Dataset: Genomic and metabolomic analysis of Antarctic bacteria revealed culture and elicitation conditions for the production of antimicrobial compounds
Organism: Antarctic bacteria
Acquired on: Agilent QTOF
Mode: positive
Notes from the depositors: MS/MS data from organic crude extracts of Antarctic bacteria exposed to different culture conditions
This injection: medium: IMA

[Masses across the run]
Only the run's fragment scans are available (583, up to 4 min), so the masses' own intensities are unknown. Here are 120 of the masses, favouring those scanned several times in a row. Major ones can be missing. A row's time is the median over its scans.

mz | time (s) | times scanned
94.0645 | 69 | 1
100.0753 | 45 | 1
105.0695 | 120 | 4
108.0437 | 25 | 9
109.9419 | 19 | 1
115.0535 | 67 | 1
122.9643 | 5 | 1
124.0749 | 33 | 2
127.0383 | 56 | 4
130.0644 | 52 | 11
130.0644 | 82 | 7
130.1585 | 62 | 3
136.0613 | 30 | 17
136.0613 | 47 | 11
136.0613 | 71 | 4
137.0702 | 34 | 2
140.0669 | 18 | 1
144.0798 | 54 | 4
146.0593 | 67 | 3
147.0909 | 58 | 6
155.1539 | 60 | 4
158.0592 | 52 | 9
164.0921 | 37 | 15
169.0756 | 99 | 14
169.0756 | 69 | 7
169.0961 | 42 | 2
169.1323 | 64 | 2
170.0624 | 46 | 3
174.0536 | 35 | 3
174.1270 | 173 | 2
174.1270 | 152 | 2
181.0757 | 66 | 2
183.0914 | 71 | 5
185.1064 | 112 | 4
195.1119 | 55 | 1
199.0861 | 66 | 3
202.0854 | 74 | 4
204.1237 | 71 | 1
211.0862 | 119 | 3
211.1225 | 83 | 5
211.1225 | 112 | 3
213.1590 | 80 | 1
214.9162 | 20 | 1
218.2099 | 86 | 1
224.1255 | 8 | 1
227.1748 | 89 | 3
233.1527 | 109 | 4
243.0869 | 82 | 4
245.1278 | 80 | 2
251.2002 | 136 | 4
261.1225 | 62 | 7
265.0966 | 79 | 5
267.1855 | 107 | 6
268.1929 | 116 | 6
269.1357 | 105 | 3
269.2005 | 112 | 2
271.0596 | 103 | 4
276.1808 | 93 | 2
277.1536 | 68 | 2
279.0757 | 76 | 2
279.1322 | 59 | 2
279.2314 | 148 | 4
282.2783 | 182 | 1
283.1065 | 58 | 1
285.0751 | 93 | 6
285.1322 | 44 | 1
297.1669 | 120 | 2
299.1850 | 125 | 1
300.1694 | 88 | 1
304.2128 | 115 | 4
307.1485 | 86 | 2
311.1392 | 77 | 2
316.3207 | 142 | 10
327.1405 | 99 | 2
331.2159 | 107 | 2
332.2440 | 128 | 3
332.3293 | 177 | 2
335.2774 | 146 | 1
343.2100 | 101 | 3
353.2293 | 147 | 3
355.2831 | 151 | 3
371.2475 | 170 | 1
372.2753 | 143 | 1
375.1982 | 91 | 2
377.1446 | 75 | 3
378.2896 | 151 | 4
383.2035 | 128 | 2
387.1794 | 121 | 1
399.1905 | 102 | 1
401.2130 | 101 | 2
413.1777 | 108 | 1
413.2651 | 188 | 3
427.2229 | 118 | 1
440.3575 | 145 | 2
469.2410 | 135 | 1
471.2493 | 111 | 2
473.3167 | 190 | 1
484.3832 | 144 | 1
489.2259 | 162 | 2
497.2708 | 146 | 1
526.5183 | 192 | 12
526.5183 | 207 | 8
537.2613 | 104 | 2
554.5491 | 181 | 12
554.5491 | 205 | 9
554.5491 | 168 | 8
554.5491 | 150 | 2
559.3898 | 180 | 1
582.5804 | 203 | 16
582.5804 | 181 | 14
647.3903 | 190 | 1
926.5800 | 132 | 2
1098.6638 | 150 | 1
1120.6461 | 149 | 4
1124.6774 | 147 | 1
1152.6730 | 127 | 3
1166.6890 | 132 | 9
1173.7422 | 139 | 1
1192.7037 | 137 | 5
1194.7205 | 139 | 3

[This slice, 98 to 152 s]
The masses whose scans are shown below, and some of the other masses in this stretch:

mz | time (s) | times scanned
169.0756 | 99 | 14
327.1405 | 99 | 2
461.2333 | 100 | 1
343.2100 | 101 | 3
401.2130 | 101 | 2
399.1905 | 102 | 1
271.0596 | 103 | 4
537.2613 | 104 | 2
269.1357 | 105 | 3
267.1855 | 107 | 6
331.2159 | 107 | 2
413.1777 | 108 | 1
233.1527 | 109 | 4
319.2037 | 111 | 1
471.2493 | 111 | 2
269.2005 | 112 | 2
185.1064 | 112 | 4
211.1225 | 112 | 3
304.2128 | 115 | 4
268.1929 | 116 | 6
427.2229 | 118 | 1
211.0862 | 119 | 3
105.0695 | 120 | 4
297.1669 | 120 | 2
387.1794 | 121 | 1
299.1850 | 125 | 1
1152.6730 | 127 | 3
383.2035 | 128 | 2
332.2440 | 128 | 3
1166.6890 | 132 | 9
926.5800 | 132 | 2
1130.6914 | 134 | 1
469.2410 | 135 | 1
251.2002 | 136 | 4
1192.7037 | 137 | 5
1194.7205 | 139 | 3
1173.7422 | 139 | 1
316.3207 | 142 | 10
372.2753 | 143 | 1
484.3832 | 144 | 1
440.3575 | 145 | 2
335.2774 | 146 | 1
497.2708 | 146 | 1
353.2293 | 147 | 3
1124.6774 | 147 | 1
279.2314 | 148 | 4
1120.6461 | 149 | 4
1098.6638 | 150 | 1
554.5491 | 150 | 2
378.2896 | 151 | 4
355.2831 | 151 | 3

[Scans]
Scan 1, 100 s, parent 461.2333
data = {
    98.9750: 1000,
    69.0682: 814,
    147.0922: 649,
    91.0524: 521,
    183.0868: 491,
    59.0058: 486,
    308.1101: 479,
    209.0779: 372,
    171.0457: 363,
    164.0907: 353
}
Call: Small ions: 69.0682 C5H9+.

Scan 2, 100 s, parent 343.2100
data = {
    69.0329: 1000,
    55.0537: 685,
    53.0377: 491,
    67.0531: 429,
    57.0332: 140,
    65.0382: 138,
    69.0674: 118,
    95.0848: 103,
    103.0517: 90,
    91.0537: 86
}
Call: Tentative composition C18H31O6+. Estimated probability 0.58.
Peak formulas, by exact mass:
  53.0377: C4H5+
  55.0537: C4H7+
  57.0332: C3H5O+
  65.0382: C5H5+
  67.0531: C5H7+
  69.0329: C4H5O+
  91.0537: C7H7+
  95.0848: C7H11+

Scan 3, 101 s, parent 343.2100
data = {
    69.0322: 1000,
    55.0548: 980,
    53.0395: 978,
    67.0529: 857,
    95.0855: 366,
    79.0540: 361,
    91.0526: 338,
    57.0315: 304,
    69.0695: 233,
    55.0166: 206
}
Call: Tentative composition C18H31O6+. Estimated probability 0.60.
Peak formulas, by exact mass:
  53.0395: C4H5+
  55.0166: C3H3O+
  55.0548: C4H7+
  67.0529: C5H7+
  69.0322: C4H5O+
  69.0695: C5H9+
  79.0540: C6H7+
  91.0526: C7H7+
  95.0855: C7H11+

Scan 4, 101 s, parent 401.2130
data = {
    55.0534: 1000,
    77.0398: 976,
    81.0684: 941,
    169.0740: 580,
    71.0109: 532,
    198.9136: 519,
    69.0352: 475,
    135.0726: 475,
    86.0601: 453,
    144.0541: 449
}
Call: Tentative composition C16H29N6O6+. This spectrum alone may not be enough to confirm it. Estimated probability 0.67.
Peak formulas, by exact mass:
  55.0534: C4H7+
  77.0398: C6H5+
  81.0684: C6H9+
  86.0601: C4H8NO+
  144.0541: C8H6N3+
  169.0740: C11H9N2+

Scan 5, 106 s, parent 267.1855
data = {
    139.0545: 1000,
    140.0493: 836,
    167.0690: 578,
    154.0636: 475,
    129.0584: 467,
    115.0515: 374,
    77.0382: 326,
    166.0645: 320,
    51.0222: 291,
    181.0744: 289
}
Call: Likely calcium adduct ion: CaC14H29NO+. Estimated probability 0.55.

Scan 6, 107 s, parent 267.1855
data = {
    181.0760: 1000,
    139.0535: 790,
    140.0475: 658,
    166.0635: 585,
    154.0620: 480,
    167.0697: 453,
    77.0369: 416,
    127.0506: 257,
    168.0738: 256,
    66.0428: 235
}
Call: Likely calcium adduct ion: CaC14H29NO+. Estimated probability 0.55.

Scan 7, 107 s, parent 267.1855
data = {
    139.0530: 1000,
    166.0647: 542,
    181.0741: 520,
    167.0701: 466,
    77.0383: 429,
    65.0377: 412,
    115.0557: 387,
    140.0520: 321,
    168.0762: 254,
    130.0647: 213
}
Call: Likely calcium adduct ion: CaC14H29NO+. Estimated probability 0.55.

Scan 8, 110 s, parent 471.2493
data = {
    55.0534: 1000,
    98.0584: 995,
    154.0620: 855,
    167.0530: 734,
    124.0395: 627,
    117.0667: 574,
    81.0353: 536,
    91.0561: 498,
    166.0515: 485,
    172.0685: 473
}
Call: Small ions: 55.0534 C4H7+.

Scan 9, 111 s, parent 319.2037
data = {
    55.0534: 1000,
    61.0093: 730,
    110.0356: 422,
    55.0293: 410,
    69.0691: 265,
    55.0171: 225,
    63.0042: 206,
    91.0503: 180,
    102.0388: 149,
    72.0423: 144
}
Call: Tentative formulas, best first: C15H31N2O3S+ 0.16. Small ions: 69.0691 C5H9+, 55.0534 C4H7+, 55.0293 C2H3N2+, 55.0171 C3H3O+.

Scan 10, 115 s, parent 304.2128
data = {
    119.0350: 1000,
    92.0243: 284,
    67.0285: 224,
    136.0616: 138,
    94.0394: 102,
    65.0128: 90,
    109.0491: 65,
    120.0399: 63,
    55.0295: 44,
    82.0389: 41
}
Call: Tentative formulas, best first: C16H26N5O+ 0.49. Small ions: 67.0285 C3H3N2+.

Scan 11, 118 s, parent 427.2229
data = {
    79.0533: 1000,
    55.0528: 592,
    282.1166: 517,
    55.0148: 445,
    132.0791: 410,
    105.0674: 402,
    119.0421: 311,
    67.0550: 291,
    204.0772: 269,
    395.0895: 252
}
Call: Small ions: 67.0550 C5H7+, 55.0528 C4H7+.

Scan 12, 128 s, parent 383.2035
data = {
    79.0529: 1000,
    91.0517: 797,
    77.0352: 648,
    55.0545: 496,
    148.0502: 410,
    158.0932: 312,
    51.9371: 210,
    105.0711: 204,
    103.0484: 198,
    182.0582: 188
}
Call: Small ions: 103.0484 C3H7N2O2+, 55.0545 C4H7+.

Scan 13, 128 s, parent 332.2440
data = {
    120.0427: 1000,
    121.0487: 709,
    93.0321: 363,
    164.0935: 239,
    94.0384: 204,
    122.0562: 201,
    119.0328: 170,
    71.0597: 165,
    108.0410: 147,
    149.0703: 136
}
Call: Small ions: 71.0597 C3H7N2+.

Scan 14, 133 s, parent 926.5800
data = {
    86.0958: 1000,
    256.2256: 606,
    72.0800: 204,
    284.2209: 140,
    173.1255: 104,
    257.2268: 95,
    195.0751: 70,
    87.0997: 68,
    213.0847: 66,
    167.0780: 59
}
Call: Small ions: 86.0958 C5H12N+, 72.0800 C4H10N+. Possible markers: 86.0958 (leucine or isoleucine immonium).

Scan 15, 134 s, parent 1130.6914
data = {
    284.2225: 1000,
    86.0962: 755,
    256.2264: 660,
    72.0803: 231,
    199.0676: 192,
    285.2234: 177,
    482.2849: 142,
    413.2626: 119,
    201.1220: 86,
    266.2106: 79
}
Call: Small ions: 86.0962 C5H12N+, 72.0803 C4H10N+. Possible markers: 86.0962 (leucine or isoleucine immonium).

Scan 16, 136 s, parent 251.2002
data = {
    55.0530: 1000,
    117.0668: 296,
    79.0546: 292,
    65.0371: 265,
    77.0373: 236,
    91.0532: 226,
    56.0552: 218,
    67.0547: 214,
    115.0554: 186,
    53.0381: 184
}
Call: Ion C16H27O2+, likely [M+H]+ of C16H26O2; structure open. Estimated probability 0.84.
Peak formulas, by exact mass:
  53.0381: C4H5+
  55.0530: C4H7+
  65.0371: C5H5+
  67.0547: C5H7+
  77.0373: C6H5+
  79.0546: C6H7+
  91.0532: C7H7+
  115.0554: C9H7+

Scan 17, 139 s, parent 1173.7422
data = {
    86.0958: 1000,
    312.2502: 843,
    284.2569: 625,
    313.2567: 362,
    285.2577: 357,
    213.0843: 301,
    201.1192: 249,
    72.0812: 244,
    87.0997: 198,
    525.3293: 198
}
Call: Small ions: 86.0958 C5H12N+, 72.0812 C4H10N+. Possible markers: 86.0958 (leucine or isoleucine immonium).

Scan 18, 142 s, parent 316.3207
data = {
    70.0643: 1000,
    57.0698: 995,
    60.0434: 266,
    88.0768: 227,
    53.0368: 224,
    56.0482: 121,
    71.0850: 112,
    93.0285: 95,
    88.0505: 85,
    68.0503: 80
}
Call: [M+H]+ of C19H41NO2; a weak lead is 2-[2-hydroxyethyl(pentadecyl)amino]ethanol, CCCCCCCCCCCCCCCN(CCO)CCO or something close to it. Estimated probability 0.54.
Peak formulas, by exact mass:
  53.0368: C4H5+
  56.0482: C3H6N+
  57.0698: C4H9+
  60.0434: C2H6NO+
  68.0503: C4H6N+
  70.0643: C4H8N+
  71.0850: C5H11+
  88.0768: C4H10NO+

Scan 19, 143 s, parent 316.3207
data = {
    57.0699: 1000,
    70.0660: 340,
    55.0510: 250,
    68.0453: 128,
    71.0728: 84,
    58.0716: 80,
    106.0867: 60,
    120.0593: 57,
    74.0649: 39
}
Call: [M+H]+ of C19H41NO2; a weak lead is 2-[2-hydroxyethyl(pentadecyl)amino]ethanol, CCCCCCCCCCCCCCCN(CCO)CCO or something close to it. Estimated probability 0.55.
Peak formulas, by exact mass:
  57.0699: C4H9+
  70.0660: C4H8N+
  106.0867: C4H12NO2+

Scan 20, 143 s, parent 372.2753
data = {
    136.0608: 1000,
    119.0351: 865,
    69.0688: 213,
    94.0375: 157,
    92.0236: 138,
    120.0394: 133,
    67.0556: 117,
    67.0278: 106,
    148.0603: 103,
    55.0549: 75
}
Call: Small ions: 69.0688 C5H9+, 67.0556 C5H7+, 67.0278 C3H3N2+, 55.0549 C4H7+.

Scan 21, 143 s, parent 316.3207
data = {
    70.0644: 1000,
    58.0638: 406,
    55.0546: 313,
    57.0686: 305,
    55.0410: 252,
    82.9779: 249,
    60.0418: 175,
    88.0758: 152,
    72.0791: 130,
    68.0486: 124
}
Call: The ion is C19H42NO2+. A better scan would help confirm this. Estimated probability 0.91.
Peak formulas, by exact mass:
  55.0546: C4H7+
  57.0686: C4H9+

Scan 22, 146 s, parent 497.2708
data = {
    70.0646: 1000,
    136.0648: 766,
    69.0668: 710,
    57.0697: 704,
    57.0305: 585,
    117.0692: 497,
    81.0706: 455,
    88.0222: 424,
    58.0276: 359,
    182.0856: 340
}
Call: Small ions: 81.0706 C6H9+, 70.0646 C4H8N+, 58.0276 C2H4NO+, 57.0697 C4H9+. Possible markers: 70.0646 (proline immonium).

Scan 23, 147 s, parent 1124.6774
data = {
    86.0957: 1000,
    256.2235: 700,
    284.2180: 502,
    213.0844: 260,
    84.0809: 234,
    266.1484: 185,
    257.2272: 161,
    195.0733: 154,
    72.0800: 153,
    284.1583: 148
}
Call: Small ions: 86.0957 C5H12N+, 84.0809 C5H10N+, 72.0800 C4H10N+. Possible markers: 86.0957 (leucine or isoleucine immonium), 84.0809 (lysine or pipecolate immonium).

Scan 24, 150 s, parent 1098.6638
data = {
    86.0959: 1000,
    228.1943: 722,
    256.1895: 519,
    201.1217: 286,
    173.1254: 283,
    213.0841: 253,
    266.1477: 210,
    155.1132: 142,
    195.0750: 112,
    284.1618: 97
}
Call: Small ions: 86.0959 C5H12N+. Possible markers: 86.0959 (leucine or isoleucine immonium).

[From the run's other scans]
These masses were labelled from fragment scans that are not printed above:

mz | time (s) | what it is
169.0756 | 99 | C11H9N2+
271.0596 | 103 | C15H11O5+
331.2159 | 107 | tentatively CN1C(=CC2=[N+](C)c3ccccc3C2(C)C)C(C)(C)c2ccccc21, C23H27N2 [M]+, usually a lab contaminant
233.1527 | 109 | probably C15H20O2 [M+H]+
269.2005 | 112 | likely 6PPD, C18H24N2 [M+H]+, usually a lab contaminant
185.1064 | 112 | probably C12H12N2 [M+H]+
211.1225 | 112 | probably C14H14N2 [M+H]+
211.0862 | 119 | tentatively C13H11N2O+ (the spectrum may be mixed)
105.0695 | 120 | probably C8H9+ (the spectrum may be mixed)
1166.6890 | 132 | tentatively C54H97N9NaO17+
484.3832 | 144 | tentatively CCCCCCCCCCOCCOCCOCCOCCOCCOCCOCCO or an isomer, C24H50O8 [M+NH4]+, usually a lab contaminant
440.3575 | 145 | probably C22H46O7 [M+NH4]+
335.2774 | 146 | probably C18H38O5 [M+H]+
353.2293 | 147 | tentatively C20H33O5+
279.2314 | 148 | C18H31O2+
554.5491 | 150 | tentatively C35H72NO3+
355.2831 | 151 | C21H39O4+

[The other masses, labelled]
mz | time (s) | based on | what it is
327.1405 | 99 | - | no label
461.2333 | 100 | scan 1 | no label
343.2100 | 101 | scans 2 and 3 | tentatively C18H31O6+
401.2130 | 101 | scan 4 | tentatively C16H29N6O6+
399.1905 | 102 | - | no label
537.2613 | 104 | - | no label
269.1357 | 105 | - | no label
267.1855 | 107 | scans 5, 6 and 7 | probably a calcium adduct ion
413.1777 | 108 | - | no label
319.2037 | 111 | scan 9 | no label
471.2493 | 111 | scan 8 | no label
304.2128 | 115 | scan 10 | no label
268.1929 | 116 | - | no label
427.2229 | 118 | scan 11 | no label
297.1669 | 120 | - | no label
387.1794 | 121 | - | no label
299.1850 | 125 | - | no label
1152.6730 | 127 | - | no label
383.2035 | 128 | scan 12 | no label
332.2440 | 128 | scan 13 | no label
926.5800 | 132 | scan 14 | no label
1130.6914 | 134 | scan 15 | no label
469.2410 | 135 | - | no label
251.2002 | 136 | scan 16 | probably C16H26O2 [M+H]+
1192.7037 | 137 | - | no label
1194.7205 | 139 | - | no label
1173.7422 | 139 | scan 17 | no label
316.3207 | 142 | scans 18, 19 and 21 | tentatively 2-[2-hydroxyethyl(pentadecyl)amino]ethanol or an isomer, C19H41NO2 [M+H]+, usually a lab contaminant
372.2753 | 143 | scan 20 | no label
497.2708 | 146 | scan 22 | no label
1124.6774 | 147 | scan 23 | no label
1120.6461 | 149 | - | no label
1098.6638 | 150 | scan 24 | no label
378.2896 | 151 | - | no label